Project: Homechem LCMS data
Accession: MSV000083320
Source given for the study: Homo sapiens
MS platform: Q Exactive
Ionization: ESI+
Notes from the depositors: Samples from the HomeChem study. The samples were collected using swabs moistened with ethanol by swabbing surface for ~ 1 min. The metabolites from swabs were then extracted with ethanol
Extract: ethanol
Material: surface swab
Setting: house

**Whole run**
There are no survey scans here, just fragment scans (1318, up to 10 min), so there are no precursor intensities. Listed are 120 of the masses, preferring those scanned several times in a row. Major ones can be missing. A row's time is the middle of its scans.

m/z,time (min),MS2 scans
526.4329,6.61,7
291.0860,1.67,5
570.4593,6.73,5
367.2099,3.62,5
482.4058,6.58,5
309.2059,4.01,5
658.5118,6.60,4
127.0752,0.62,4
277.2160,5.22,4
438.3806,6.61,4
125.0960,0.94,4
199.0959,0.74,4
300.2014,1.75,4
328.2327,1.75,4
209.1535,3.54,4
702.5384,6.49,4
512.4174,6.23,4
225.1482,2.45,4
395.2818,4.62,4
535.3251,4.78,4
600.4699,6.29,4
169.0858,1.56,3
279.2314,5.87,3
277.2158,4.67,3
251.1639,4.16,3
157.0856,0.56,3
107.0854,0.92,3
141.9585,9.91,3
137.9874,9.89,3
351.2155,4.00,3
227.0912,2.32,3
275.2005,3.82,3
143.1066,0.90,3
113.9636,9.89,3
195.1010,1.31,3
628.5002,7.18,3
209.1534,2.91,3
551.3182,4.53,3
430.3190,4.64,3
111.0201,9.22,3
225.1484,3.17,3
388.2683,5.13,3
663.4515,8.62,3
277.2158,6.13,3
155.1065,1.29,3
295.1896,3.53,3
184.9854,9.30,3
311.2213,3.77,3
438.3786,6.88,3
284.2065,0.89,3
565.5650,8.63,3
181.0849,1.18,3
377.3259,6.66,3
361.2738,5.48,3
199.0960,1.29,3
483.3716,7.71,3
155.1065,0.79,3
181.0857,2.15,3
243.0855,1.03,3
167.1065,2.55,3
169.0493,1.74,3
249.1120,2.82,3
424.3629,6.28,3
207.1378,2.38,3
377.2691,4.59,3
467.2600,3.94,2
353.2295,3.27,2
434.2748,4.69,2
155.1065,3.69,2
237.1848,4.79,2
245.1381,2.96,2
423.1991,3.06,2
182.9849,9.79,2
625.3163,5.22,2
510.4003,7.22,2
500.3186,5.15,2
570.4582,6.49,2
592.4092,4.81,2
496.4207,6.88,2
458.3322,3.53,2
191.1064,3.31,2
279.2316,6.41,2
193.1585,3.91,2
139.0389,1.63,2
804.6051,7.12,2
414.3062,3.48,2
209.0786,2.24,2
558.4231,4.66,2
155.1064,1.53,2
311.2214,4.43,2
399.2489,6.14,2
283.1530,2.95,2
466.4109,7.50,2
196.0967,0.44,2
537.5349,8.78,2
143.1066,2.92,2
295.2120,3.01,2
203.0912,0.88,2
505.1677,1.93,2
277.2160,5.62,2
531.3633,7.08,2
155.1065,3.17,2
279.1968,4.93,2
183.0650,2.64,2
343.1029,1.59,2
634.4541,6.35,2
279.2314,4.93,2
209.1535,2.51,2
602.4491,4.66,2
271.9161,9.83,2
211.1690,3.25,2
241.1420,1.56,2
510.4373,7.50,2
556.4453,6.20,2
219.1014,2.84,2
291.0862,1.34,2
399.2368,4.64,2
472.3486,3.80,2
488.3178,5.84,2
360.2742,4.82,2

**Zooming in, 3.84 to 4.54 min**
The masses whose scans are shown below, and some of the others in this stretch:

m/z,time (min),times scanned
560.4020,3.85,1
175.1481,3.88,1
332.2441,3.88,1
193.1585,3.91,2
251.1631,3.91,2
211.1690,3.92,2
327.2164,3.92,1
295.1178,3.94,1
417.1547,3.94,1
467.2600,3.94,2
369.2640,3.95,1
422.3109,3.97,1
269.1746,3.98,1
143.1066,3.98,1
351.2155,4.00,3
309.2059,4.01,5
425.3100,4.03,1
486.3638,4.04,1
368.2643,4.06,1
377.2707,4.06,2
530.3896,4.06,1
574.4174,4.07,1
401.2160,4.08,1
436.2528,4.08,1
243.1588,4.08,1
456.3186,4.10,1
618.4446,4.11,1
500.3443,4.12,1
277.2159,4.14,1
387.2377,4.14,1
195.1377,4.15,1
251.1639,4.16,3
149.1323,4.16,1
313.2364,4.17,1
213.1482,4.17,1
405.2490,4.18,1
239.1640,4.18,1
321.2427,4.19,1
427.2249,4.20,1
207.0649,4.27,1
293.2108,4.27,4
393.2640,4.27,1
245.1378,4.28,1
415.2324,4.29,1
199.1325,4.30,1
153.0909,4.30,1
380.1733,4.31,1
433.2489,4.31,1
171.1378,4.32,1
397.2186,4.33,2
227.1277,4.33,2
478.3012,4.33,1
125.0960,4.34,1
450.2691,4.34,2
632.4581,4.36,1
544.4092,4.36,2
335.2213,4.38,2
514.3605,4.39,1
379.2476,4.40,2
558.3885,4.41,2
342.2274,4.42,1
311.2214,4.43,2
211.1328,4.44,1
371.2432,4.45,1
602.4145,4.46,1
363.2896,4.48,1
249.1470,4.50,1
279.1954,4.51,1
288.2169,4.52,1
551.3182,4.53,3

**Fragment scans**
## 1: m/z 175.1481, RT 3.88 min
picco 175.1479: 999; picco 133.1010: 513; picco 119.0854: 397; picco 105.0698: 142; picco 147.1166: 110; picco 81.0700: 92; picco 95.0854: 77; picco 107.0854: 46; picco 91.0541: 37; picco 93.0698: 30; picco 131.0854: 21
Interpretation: Ion formula C13H19+; adduct and structure open. Confidence 1.00.
Assigned peaks: 81.0700 = C6H9+ loss of C7H10; 91.0541 = C7H7+ loss of C6H12; 93.0698 = C7H9+ loss of C6H10; 95.0854 = C7H11+ loss of C6H8; 105.0698 = C8H9+ loss of C5H10; 107.0854 = C8H11+ loss of C5H8; 119.0854 = C9H11+ loss of C4H8; 131.0854 = C10H11+ loss of C3H8; 133.1010 = C10H13+ loss of C3H6; 147.1166 = C11H15+ loss of C2H4; 175.1479 = C13H19+ (precursor)

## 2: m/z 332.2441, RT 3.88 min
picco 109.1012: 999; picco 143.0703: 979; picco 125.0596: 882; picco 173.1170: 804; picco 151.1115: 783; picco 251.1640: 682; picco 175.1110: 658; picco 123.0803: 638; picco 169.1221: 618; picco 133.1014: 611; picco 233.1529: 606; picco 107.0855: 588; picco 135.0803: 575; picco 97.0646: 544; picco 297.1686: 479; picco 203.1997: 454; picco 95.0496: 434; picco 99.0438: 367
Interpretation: C17H34NO5+; most likely C17H30O5 as [M+NH4]+. No structure assigned. Confidence 0.84.
Assigned peaks: 95.0496 = C6H7O+; 97.0646 = C6H9O+; 99.0438 = C5H7O2+; 107.0855 = C8H11+; 109.1012 = C8H13+; 123.0803 = C8H11O+; 125.0596 = C7H9O2+; 133.1014 = C10H13+; 135.0803 = C9H11O+; 143.0703 = C7H11O3+; 151.1115 = C10H15O+; 169.1221 = C10H17O2+; 173.1170 = C9H17O3+; 175.1110 = C12H15O+; 203.1997 = C12H27O2+; 233.1529 = C15H21O2+; 251.1640 = C15H23O3+

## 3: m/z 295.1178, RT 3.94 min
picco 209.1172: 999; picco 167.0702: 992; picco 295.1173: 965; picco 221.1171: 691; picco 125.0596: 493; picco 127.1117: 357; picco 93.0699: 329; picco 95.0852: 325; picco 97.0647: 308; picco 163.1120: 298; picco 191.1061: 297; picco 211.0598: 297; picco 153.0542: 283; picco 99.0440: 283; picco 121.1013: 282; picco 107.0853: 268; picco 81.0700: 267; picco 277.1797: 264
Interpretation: Best ion formula, uncertain: C15H19O6+. Confidence 0.79.
Possible structures for C15H18O6 [M+H]+ (probability): 0.12 Tutin, C=C(C)C1C2OC(=O)C1C1(O)C3OC3C3(CO3)C1(C)C2O; 0.04 Corianin, C=C(C)C1C2OC(=O)C1C1(O)C3OC3C3(O)COC2C31C; 0.84 other
Assigned peaks: 81.0700 = C6H9+; 93.0699 = C7H9+; 95.0852 = C7H11+; 97.0647 = C6H9O+; 99.0440 = C5H7O2+; 107.0853 = C8H11+; 121.1013 = C9H13+; 125.0596 = C7H9O2+; 127.1117 = C8H15O+; 153.0542 = C8H9O3+; 163.1120 = C11H15O+; 167.0702 = C9H11O3+; 191.1061 = C12H15O2+; 209.1172 = C12H17O3+ loss of C3H2O3; 211.0598 = C10H11O5+ loss of C5H8O; 221.1171 = C13H17O3+ loss of C2H2O3; 295.1173 = C15H19O6+ (precursor)

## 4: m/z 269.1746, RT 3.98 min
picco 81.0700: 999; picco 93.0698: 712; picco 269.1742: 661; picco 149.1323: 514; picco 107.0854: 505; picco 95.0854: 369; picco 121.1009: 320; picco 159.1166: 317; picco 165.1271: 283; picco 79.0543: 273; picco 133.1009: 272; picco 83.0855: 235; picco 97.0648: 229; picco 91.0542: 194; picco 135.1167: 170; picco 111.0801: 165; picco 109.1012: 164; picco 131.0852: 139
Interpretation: Ion formula C15H25O4+; adduct and structure open. Confidence 1.00.
Assigned peaks: 79.0543 = C6H7+; 81.0700 = C6H9+; 83.0855 = C6H11+; 91.0542 = C7H7+; 93.0698 = C7H9+; 95.0854 = C7H11+; 97.0648 = C6H9O+; 107.0854 = C8H11+; 109.1012 = C8H13+; 111.0801 = C7H11O+; 121.1009 = C9H13+; 131.0852 = C10H11+; 133.1009 = C10H13+; 135.1167 = C10H15+; 149.1323 = C11H17+; 159.1166 = C12H15+; 165.1271 = C11H17O+; 269.1742 = C15H25O4+ (precursor)

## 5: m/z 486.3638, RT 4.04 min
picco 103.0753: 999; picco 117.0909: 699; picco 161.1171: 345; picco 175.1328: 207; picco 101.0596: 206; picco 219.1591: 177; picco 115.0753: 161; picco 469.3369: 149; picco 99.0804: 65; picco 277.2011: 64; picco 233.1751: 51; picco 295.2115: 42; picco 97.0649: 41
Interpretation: C23H52NO9+; most likely C23H48O9 as [M+NH4]+. No structure assigned. Confidence 0.99.
Assigned peaks: 97.0649 = C6H9O+; 99.0804 = C6H11O+; 101.0596 = C5H9O2+; 103.0753 = C5H11O2+; 115.0753 = C6H11O2+; 117.0909 = C6H13O2+; 161.1171 = C8H17O3+; 175.1328 = C9H19O3+; 219.1591 = C11H23O4+; 233.1751 = C12H25O4+; 295.2115 = C14H31O6+; 469.3369 = C23H49O9+ loss of NH3

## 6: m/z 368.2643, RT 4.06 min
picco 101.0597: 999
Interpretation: C17H38NO7+; most likely C17H34O7 as [M+NH4]+. No structure assigned. Confidence 0.97.
Possible structures for C17H34O7 [M+NH4]+ (probability): 0.08 CC(=O)OCC(C)OCC(C)OCC(C)OCC(C)OCC(C)O (in silico); 0.05 CC(=O)OCCCOCCCOCCCOCCCOCCCO (in silico); 0.03 CC(=O)OC(C)COC(C)COC(C)COC(C)COC(C)CO (in silico); 0.84 other
Assigned peaks: 101.0597 = C5H9O2+

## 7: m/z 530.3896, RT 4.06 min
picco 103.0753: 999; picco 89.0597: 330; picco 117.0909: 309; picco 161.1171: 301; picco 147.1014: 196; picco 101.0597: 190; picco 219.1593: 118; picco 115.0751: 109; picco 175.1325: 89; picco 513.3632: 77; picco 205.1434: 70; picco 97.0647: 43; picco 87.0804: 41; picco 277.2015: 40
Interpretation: C25H56NO10+; most likely C25H52O10 as [M+NH4]+. No structure assigned. Confidence 0.97.
Assigned peaks: 87.0804 = C5H11O+; 89.0597 = C4H9O2+; 97.0647 = C6H9O+; 101.0597 = C5H9O2+; 103.0753 = C5H11O2+; 115.0751 = C6H11O2+; 117.0909 = C6H13O2+; 147.1014 = C7H15O3+; 161.1171 = C8H17O3+; 175.1325 = C9H19O3+; 205.1434 = C10H21O4+; 219.1593 = C11H23O4+; 277.2015 = C14H29O5+; 513.3632 = C25H53O10+ loss of NH3

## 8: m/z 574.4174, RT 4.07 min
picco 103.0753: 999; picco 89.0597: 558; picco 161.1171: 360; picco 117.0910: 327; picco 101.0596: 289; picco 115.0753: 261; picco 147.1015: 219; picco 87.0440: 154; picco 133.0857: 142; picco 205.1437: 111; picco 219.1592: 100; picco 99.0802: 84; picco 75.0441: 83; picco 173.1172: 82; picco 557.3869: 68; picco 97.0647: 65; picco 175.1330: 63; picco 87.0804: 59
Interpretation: C27H60NO11+; most likely C27H56O11 as [M+NH4]+. No structure assigned. Confidence 0.97.
Assigned peaks: 75.0441 = C3H7O2+; 87.0440 = C4H7O2+; 87.0804 = C5H11O+; 89.0597 = C4H9O2+; 97.0647 = C6H9O+; 99.0802 = C6H11O+; 101.0596 = C5H9O2+; 103.0753 = C5H11O2+; 115.0753 = C6H11O2+; 117.0910 = C6H13O2+; 133.0857 = C6H13O3+; 147.1015 = C7H15O3+; 161.1171 = C8H17O3+; 173.1172 = C9H17O3+; 175.1330 = C9H19O3+; 205.1437 = C10H21O4+; 219.1592 = C11H23O4+; 557.3869 = C27H57O11+ loss of NH3

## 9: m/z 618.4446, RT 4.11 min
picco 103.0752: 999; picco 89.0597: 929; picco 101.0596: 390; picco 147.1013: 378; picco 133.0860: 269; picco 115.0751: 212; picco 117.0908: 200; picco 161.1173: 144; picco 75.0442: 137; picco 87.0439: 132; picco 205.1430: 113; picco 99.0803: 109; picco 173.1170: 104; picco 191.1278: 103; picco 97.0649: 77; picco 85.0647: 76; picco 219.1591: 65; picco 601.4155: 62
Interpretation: C29H64NO12+; most likely C29H60O12 as [M+NH4]+. No structure assigned. Confidence 0.81.
Assigned peaks: 75.0442 = C3H7O2+; 85.0647 = C5H9O+; 87.0439 = C4H7O2+; 89.0597 = C4H9O2+; 97.0649 = C6H9O+; 99.0803 = C6H11O+; 101.0596 = C5H9O2+; 103.0752 = C5H11O2+; 115.0751 = C6H11O2+; 117.0908 = C6H13O2+; 133.0860 = C6H13O3+; 147.1013 = C7H15O3+; 161.1173 = C8H17O3+; 173.1170 = C9H17O3+; 191.1278 = C9H19O4+; 205.1430 = C10H21O4+; 219.1591 = C11H23O4+; 601.4155 = C29H61O12+ loss of NH3

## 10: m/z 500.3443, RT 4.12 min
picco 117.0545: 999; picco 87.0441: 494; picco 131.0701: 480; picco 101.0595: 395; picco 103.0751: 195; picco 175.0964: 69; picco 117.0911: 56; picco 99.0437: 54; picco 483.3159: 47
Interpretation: C23H50NO10+; most likely C23H46O10 as [M+NH4]+. No structure assigned. Confidence 0.90.
Assigned peaks: 87.0441 = C4H7O2+; 99.0437 = C5H7O2+; 101.0595 = C5H9O2+; 103.0751 = C5H11O2+; 117.0545 = C5H9O3+; 117.0911 = C6H13O2+; 131.0701 = C6H11O3+; 175.0964 = C8H15O4+; 483.3159 = C23H47O10+ loss of NH3

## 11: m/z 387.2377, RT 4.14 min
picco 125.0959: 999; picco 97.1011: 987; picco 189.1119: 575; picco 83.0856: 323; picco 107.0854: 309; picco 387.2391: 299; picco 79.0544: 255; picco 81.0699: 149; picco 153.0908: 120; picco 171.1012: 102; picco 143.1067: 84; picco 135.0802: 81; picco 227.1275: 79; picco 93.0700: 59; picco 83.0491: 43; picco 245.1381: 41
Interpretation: Ion formula C20H35O7+; adduct and structure open. Confidence 1.00.
Assigned peaks: 79.0544 = C6H7+; 81.0699 = C6H9+; 83.0491 = C5H7O+; 83.0856 = C6H11+; 93.0700 = C7H9+; 97.1011 = C7H13+; 107.0854 = C8H11+; 125.0959 = C8H13O+; 135.0802 = C9H11O+; 143.1067 = C8H15O2+; 153.0908 = C9H13O2+; 171.1012 = C9H15O3+; 189.1119 = C9H17O4+; 227.1275 = C12H19O4+; 245.1381 = C12H21O5+; 387.2391 = C20H35O7+ (precursor)

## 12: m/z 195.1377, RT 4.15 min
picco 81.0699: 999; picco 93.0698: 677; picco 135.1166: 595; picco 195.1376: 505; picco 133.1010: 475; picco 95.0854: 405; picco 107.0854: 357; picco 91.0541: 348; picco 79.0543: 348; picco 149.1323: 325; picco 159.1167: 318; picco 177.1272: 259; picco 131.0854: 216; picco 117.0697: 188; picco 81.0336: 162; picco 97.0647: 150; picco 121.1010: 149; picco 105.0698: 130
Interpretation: Ion formula C12H19O2+; adduct and structure open. Confidence 1.00.
Assigned peaks: 79.0543 = C6H7+; 81.0336 = C5H5O+; 81.0699 = C6H9+; 91.0541 = C7H7+; 93.0698 = C7H9+; 95.0854 = C7H11+; 97.0647 = C6H9O+ loss of C6H10O; 105.0698 = C8H9+ loss of C4H10O2; 107.0854 = C8H11+ loss of C4H8O2; 117.0697 = C9H9+; 121.1010 = C9H13+ loss of C3H6O2; 131.0854 = C10H11+; 133.1010 = C10H13+ loss of C2H6O2; 135.1166 = C10H15+ loss of C2H4O2; 149.1323 = C11H17+ loss of CH2O2; 159.1167 = C12H15+ loss of 2 H2O; 177.1272 = C12H17O+ loss of H2O; 195.1376 = C12H19O2+ (precursor)

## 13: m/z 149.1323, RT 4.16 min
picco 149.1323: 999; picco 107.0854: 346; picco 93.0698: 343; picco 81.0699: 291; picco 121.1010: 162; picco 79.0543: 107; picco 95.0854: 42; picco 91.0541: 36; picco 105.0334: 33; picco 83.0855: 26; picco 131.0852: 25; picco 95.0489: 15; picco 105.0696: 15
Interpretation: Ion formula C11H17+; adduct and structure open. Confidence 1.00.
Assigned peaks: 79.0543 = C6H7+ loss of C5H10; 81.0699 = C6H9+ loss of C5H8; 83.0855 = C6H11+ loss of C5H6; 91.0541 = C7H7+ loss of C4H10; 93.0698 = C7H9+ loss of C4H8; 95.0854 = C7H11+ loss of C4H6; 105.0696 = C8H9+ loss of C3H8; 107.0854 = C8H11+ loss of C3H6; 121.1010 = C9H13+ loss of C2H4; 149.1323 = C11H17+ (precursor)

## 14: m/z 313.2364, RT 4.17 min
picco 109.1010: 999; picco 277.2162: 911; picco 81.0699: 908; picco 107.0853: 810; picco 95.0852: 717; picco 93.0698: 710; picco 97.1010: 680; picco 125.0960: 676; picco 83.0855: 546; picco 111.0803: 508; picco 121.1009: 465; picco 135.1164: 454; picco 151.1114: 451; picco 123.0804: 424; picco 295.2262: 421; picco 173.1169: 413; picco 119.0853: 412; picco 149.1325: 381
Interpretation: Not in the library, but it fragments like FA 18:2;O offset by +15.9949 = +O. Ion C18H33O4+, neutral C18H32O4. The link is tentative.
Assigned peaks: 81.0699 = C6H9+; 83.0855 = C6H11+; 93.0698 = C7H9+; 95.0852 = C7H11+; 97.1010 = C7H13+; 107.0853 = C8H11+; 109.1010 = C8H13+; 111.0803 = C7H11O+; 119.0853 = C9H11+; 121.1009 = C9H13+; 123.0804 = C8H11O+; 125.0960 = C8H13O+; 135.1164 = C10H15+; 149.1325 = C11H17+; 151.1114 = C10H15O+; 277.2162 = C18H29O2+ loss of 2 H2O; 295.2262 = C18H31O3+ loss of H2O

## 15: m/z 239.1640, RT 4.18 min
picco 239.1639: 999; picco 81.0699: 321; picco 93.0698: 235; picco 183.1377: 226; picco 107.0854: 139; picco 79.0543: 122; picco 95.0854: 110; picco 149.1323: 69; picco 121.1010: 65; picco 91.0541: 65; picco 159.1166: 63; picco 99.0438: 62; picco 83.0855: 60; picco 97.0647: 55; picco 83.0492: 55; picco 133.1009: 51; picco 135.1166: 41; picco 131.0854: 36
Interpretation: Ion formula C14H23O3+; adduct and structure open. Confidence 1.00.
Assigned peaks: 79.0543 = C6H7+; 81.0699 = C6H9+; 83.0492 = C5H7O+; 83.0855 = C6H11+; 91.0541 = C7H7+; 93.0698 = C7H9+; 95.0854 = C7H11+; 97.0647 = C6H9O+; 99.0438 = C5H7O2+; 107.0854 = C8H11+; 121.1010 = C9H13+; 131.0854 = C10H11+; 133.1009 = C10H13+; 135.1166 = C10H15+; 149.1323 = C11H17+ loss of C3H6O3; 159.1166 = C12H15+; 183.1377 = C11H19O2+ loss of C3H4O; 239.1639 = C14H23O3+ (precursor)

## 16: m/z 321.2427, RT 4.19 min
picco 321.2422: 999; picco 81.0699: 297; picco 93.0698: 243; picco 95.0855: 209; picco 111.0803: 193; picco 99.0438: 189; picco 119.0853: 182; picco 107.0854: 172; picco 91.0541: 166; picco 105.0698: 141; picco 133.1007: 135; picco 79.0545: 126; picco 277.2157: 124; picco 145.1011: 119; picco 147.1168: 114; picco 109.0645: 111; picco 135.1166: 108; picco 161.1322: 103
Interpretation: Ion formula C20H33O3+; adduct and structure open. Confidence 1.00.
Assigned peaks: 79.0545 = C6H7+; 81.0699 = C6H9+; 91.0541 = C7H7+; 93.0698 = C7H9+; 95.0855 = C7H11+; 99.0438 = C5H7O2+; 105.0698 = C8H9+; 107.0854 = C8H11+; 109.0645 = C7H9O+; 111.0803 = C7H11O+; 119.0853 = C9H11+; 133.1007 = C10H13+; 135.1166 = C10H15+; 145.1011 = C11H13+; 147.1168 = C11H15+; 161.1322 = C12H17+; 277.2157 = C18H29O2+ loss of C2H4O; 321.2422 = C20H33O3+ (precursor)

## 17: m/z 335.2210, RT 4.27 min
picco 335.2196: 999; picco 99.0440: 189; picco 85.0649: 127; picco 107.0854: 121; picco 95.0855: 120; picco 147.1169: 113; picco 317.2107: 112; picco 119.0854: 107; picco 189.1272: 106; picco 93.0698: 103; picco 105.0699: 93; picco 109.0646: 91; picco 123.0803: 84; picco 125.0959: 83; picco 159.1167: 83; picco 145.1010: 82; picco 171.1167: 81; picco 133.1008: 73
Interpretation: Ion formula C20H31O4+; adduct and structure open. Confidence 1.00.
Assigned peaks: 85.0649 = C5H9O+; 93.0698 = C7H9+; 95.0855 = C7H11+; 99.0440 = C5H7O2+; 105.0699 = C8H9+; 107.0854 = C8H11+; 109.0646 = C7H9O+; 119.0854 = C9H11+; 123.0803 = C8H11O+; 125.0959 = C8H13O+; 133.1008 = C10H13+; 145.1010 = C11H13+; 147.1169 = C11H15+; 159.1167 = C12H15+; 171.1167 = C13H15+; 189.1272 = C13H17O+; 317.2107 = C20H29O3+ loss of H2O; 335.2196 = C20H31O4+ (precursor)

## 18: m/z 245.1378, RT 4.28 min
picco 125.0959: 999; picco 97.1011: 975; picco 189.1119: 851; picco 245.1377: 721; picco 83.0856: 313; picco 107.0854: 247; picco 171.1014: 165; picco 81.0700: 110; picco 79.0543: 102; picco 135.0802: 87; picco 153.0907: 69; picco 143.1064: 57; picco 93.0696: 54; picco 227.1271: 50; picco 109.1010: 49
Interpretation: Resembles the [M+H]+ spectrum of Diethyl 2-methyl-3-oxosuccinate (CCOC(=O)C(=O)C(C)C(=O)OCC, m/z 203.0914); the precursor differs by +C3H6. That gives C12H20O5 ([M+H]+). The formula is firmer than the structure.
Assigned peaks: 79.0543 = C6H7+; 81.0700 = C6H9+; 83.0856 = C6H11+; 93.0696 = C7H9+; 97.1011 = C7H13+; 107.0854 = C8H11+; 109.1010 = C8H13+; 125.0959 = C8H13O+; 135.0802 = C9H11O+; 153.0907 = C9H13O2+ loss of C3H8O3; 171.1014 = C9H15O3+ loss of C3H6O2; 189.1119 = C9H17O4+ loss of C3H4O; 245.1377 = C12H21O5+ (precursor)

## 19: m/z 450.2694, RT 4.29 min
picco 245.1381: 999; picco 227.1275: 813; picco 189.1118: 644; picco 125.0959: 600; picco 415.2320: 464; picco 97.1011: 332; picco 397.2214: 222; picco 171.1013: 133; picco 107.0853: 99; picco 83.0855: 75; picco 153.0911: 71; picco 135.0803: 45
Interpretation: Best ion formula, uncertain: C21H40NO9+.
Assigned peaks: 83.0855 = C6H11+; 97.1011 = C7H13+; 107.0853 = C8H11+; 125.0959 = C8H13O+; 135.0803 = C9H11O+; 153.0911 = C9H13O2+; 171.1013 = C9H15O3+; 189.1118 = C9H17O4+; 227.1275 = C12H19O4+; 245.1381 = C12H21O5+; 397.2214 = C21H33O7+ loss of 2 H2O + NH3; 415.2320 = C21H35O8+ loss of H2O + NH3

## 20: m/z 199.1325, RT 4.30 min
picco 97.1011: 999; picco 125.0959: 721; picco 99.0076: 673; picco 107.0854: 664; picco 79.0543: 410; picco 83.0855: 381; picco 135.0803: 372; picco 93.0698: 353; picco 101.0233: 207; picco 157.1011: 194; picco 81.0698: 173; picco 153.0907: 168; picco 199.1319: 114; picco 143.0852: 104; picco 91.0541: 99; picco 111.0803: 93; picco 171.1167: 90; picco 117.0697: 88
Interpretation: Ion formula C11H19O3+; adduct and structure open. Confidence 1.00.
Possible structures for C11H20O4 [M+H-H2O]+ (probability): 0.07 azelaic acid monoethyl ester, CCOC(=O)CCCCCCCC(=O)O; 0.93 other
Assigned peaks: 79.0543 = C6H7+; 81.0698 = C6H9+; 83.0855 = C6H11+; 91.0541 = C7H7+; 93.0698 = C7H9+; 97.1011 = C7H13+; 99.0076 = C4H3O3+; 101.0233 = C4H5O3+ loss of C7H14; 107.0854 = C8H11+ loss of C3H8O3; 111.0803 = C7H11O+ loss of C4H8O2; 117.0697 = C9H9+; 125.0959 = C8H13O+ loss of C3H6O2; 135.0803 = C9H11O+; 153.0907 = C9H13O2+ loss of C2H6O; 199.1319 = C11H19O3+ (precursor)

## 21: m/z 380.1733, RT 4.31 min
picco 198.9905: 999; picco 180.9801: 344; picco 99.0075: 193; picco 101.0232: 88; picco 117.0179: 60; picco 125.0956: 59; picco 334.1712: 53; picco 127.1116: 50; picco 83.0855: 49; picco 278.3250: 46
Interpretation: [M+NH4]+ of C16H26O7S; best candidate, uncertain: Dicyclohexyl sulfosuccinate, O=C(CC(C(=O)OC1CCCCC1)S(=O)(=O)O)OC1CCCCC1. Confidence 0.64. Likely class: Fatty Acyls.
Possible structures for C16H26O7S [M+NH4]+ (probability): 0.64 Dicyclohexyl sulfosuccinate, O=C(CC(C(=O)OC1CCCCC1)S(=O)(=O)O)OC1CCCCC1; 0.36 other
Assigned peaks: 83.0855 = C6H11+; 99.0075 = C4H3O3+; 101.0232 = C4H5O3+; 117.0179 = C4H5O4+; 125.0956 = C8H13O+; 127.1116 = C8H15O+; 180.9801 = C4H5O6S+; 198.9905 = C4H7O7S+

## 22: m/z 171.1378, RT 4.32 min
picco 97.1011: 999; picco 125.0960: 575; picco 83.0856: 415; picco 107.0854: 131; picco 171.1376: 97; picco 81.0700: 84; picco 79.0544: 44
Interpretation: A weak lead: FA 8:1 ethyl ester, C10H18O2, [M+H]+. Confidence 0.70.
Assigned peaks: 79.0544 = C6H7+; 81.0700 = C6H9+ loss of C4H10O2; 83.0856 = C6H11+ loss of C4H8O2; 97.1011 = C7H13+ loss of C3H6O2; 107.0854 = C8H11+; 125.0960 = C8H13O+ loss of C2H6O; 171.1376 = C10H19O2+ (precursor)

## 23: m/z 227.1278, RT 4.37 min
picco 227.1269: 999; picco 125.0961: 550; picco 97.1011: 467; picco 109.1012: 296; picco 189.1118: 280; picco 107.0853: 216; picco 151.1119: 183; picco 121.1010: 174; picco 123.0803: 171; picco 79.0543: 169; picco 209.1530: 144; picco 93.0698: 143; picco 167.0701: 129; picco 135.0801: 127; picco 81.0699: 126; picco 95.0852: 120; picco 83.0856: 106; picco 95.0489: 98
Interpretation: Comes out with scan 18, and together they fit one molecule, C12H20O5, as [M+H]+ there and [M+H-H2O]+ here. That would make the ion C12H19O4+.
Assigned peaks: 79.0543 = C6H7+; 81.0699 = C6H9+; 83.0856 = C6H11+; 93.0698 = C7H9+; 95.0489 = C6H7O+; 95.0852 = C7H11+; 97.1011 = C7H13+; 107.0853 = C8H11+; 109.1012 = C8H13+; 121.1010 = C9H13+; 123.0803 = C8H11O+; 125.0961 = C8H13O+; 135.0801 = C9H11O+ loss of C3H8O3; 151.1119 = C10H15O+ loss of C2H4O3; 167.0701 = C9H11O3+ loss of C3H8O; 189.1118 = C9H17O4+ loss of C3H2; 227.1269 = C12H19O4+ (precursor)

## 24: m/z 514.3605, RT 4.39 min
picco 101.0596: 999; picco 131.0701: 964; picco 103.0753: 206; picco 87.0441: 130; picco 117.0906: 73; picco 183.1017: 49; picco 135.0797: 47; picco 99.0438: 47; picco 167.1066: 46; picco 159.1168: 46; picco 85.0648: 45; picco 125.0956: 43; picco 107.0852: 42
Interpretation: C24H52NO10+; most likely C24H48O10 as [M+NH4]+. No structure assigned. Confidence 0.77.
Assigned peaks: 85.0648 = C5H9O+; 87.0441 = C4H7O2+; 99.0438 = C5H7O2+; 101.0596 = C5H9O2+; 103.0753 = C5H11O2+; 107.0852 = C8H11+; 117.0906 = C6H13O2+; 125.0956 = C8H13O+; 131.0701 = C6H11O3+; 135.0797 = C9H11O+; 159.1168 = C12H15+; 167.1066 = C10H15O2+; 183.1017 = C10H15O3+

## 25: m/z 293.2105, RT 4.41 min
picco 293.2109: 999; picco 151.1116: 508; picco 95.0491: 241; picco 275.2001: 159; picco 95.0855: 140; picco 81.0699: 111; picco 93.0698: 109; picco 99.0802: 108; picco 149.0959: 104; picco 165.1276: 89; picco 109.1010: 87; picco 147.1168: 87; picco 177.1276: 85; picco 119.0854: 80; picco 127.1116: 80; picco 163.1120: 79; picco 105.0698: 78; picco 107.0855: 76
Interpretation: Ion formula C18H29O3+; adduct and structure open. Confidence 1.00.
Assigned peaks: 81.0699 = C6H9+; 93.0698 = C7H9+; 95.0491 = C6H7O+; 95.0855 = C7H11+; 99.0802 = C6H11O+; 105.0698 = C8H9+; 107.0855 = C8H11+; 109.1010 = C8H13+; 119.0854 = C9H11+; 127.1116 = C8H15O+; 147.1168 = C11H15+; 149.0959 = C10H13O+; 151.1116 = C10H15O+; 163.1120 = C11H15O+; 165.1276 = C11H17O+; 177.1276 = C12H17O+; 275.2001 = C18H27O2+ loss of H2O; 293.2109 = C18H29O3+ (precursor)

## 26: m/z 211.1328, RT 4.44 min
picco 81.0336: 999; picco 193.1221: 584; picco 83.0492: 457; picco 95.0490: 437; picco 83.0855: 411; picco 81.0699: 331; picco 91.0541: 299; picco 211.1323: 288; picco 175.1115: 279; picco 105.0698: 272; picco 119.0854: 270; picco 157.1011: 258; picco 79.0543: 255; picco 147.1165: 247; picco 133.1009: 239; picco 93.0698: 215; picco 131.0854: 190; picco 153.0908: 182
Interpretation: Level 3: related to the [M+H-H2O]+ ion of Brassylic acid, O=C(O)CCCCCCCCCCCC(=O)O, with -CH4 (-16.0313 Da). That gives C12H19O3+. The link is tentative.
Assigned peaks: 79.0543 = C6H7+; 81.0336 = C5H5O+; 81.0699 = C6H9+; 83.0492 = C5H7O+; 83.0855 = C6H11+; 91.0541 = C7H7+; 93.0698 = C7H9+; 95.0490 = C6H7O+; 105.0698 = C8H9+; 119.0854 = C9H11+ loss of C3H8O3; 131.0854 = C10H11+; 133.1009 = C10H13+ loss of C2H6O3; 147.1165 = C11H15+ loss of CH2O2 + H2O; 157.1011 = C12H13+ loss of 3 H2O; 175.1115 = C12H15O+ loss of 2 H2O; 193.1221 = C12H17O2+ loss of H2O; 211.1323 = C12H19O3+ (precursor)

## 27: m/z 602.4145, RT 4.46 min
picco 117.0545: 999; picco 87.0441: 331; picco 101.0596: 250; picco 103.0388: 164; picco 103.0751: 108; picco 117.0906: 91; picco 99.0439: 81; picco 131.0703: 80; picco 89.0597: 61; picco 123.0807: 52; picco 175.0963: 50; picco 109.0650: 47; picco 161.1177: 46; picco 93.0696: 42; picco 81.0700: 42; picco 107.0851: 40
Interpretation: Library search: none. Formula candidates: C30H62NNaO7P+, score 0.17. By mass alone: 131.0703 C6H11O3+, 123.0807 C8H11O+, 117.0906 C6H13O2+, 117.0545 C5H9O3+, 103.0751 C5H11O2+, 103.0388 C4H7O3+, 101.0596 C5H9O2+, 99.0439 C5H7O2+, 89.0597 C4H9O2+, 87.0441 C4H7O2+.

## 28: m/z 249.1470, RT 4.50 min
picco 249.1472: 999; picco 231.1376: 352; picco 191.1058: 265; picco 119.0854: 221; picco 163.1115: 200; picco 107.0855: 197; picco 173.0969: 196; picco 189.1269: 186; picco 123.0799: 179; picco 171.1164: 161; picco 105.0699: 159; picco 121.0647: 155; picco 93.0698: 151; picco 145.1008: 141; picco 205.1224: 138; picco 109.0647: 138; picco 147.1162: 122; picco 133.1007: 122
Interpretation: Best ion formula, uncertain: C13H22NaO3+. This ion alone may not settle the call. Confidence 0.78.
Assigned peaks: 93.0698 = C7H9+; 105.0699 = C8H9+; 107.0855 = C8H11+; 109.0647 = C7H9O+; 119.0854 = C9H11+; 121.0647 = C8H9O+; 123.0799 = C8H11O+; 133.1007 = C10H13+; 145.1008 = C11H13+; 147.1162 = C11H15+; 163.1115 = C11H15O+; 171.1164 = C13H15+; 189.1269 = C13H17O+; 249.1472 = C13H22NaO3+ (precursor)

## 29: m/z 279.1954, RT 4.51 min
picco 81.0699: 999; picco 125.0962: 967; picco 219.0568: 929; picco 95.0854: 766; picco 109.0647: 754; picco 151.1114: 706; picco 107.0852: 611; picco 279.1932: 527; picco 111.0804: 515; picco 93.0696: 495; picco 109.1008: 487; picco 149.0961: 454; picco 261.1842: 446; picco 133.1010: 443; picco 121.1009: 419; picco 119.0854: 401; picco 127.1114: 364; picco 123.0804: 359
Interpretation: Ion formula C17H27O3+; adduct and structure open. Confidence 1.00.
Assigned peaks: 81.0699 = C6H9+; 93.0696 = C7H9+; 95.0854 = C7H11+; 107.0852 = C8H11+; 109.0647 = C7H9O+; 109.1008 = C8H13+; 111.0804 = C7H11O+; 119.0854 = C9H11+; 121.1009 = C9H13+; 123.0804 = C8H11O+; 125.0962 = C8H13O+; 127.1114 = C8H15O+; 133.1010 = C10H13+; 149.0961 = C10H13O+; 151.1114 = C10H15O+; 261.1842 = C17H25O2+ loss of H2O; 279.1932 = C17H27O3+ (precursor)

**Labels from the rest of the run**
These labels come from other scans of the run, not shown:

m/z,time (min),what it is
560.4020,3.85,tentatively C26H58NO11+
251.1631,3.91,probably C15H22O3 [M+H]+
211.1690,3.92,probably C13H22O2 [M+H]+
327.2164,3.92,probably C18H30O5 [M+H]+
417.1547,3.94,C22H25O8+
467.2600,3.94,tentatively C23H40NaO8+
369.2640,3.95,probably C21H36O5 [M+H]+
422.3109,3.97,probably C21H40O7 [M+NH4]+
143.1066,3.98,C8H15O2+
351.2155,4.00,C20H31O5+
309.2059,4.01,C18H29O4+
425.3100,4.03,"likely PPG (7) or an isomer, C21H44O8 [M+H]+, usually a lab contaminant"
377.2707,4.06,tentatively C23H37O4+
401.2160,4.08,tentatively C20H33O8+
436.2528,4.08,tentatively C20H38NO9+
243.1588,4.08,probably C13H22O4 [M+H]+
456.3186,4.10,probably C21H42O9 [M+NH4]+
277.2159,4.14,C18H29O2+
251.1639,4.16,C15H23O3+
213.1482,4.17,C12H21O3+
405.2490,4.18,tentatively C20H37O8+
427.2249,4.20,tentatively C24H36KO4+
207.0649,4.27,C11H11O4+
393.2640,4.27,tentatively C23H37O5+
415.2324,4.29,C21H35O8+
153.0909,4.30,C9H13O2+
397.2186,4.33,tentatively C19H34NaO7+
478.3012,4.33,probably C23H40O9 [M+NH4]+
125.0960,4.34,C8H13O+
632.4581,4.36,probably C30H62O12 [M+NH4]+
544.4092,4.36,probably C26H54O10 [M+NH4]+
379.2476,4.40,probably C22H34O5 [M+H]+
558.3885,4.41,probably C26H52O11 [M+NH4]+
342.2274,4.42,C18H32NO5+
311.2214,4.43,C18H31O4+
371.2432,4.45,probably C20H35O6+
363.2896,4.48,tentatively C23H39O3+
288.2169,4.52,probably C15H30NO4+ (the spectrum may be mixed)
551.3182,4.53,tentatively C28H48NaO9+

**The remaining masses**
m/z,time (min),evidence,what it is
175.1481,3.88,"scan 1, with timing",probably [M+H-2H2O]+ of the molecule that gives 211.1690 (C13H22O2)
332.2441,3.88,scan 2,probably C17H30O5 [M+NH4]+
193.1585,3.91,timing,probably [M+H-H2O]+ of the molecule that gives 211.1690 (C13H22O2)
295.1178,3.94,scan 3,tentatively C15H19O6+
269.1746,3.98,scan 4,C15H25O4+
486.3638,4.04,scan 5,"probably C23H48O9 [M+NH4]+, in a PEG-type series, so probably a contaminant"
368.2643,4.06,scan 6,probably C17H34O7 [M+NH4]+
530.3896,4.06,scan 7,"probably C25H52O10 [M+NH4]+, in a PEG-type series, so probably a contaminant"
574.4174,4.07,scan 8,"probably C27H56O11 [M+NH4]+, in a PEG-type series, so probably a contaminant"
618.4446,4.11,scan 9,"probably C29H60O12 [M+NH4]+, in a PEG-type series, so probably a contaminant"
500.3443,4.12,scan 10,probably C23H46O10 [M+NH4]+
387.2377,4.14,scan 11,C20H35O7+
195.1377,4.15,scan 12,C12H19O2+
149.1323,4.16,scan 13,C11H17+
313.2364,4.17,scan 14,C18H33O4+
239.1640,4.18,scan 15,C14H23O3+
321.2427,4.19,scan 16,C20H33O3+
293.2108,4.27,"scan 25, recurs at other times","C18H29O3+ (perhaps background, or a peak's tail)"
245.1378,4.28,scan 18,probably C12H20O5 [M+H]+
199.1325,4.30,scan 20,C11H19O3+
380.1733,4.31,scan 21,"tentatively Dicyclohexyl sulfosuccinate, C16H26O7S [M+NH4]+, usually a lab contaminant"
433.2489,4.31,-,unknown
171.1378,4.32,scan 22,"tentatively FA 8:1 ethyl ester, C10H18O2 [M+H]+"
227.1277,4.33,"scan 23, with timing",probably [M+H-H2O]+ of the molecule that gives 245.1378 (C12H20O5)
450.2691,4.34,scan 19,tentatively C21H40NO9+
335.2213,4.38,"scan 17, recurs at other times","C20H31O4+ (perhaps background, or a peak's tail)"
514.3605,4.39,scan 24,probably C24H48O10 [M+NH4]+
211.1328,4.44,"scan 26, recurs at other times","C12H19O3+ (perhaps background, or a peak's tail)"
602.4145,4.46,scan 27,unknown
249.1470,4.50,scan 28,tentatively C13H22NaO3+
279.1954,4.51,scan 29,C17H27O3+

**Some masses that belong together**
- At 3.92 min, 3 masses probably come from one molecule, C13H22O2: 211.1690 [M+H]+, 193.1585 [M+H-H2O]+ and 175.1481 [M+H-2H2O]+.
- At 4.28 min, 2 masses probably come from one molecule, C12H20O5: 245.1378 [M+H]+ and 227.1277 [M+H-H2O]+.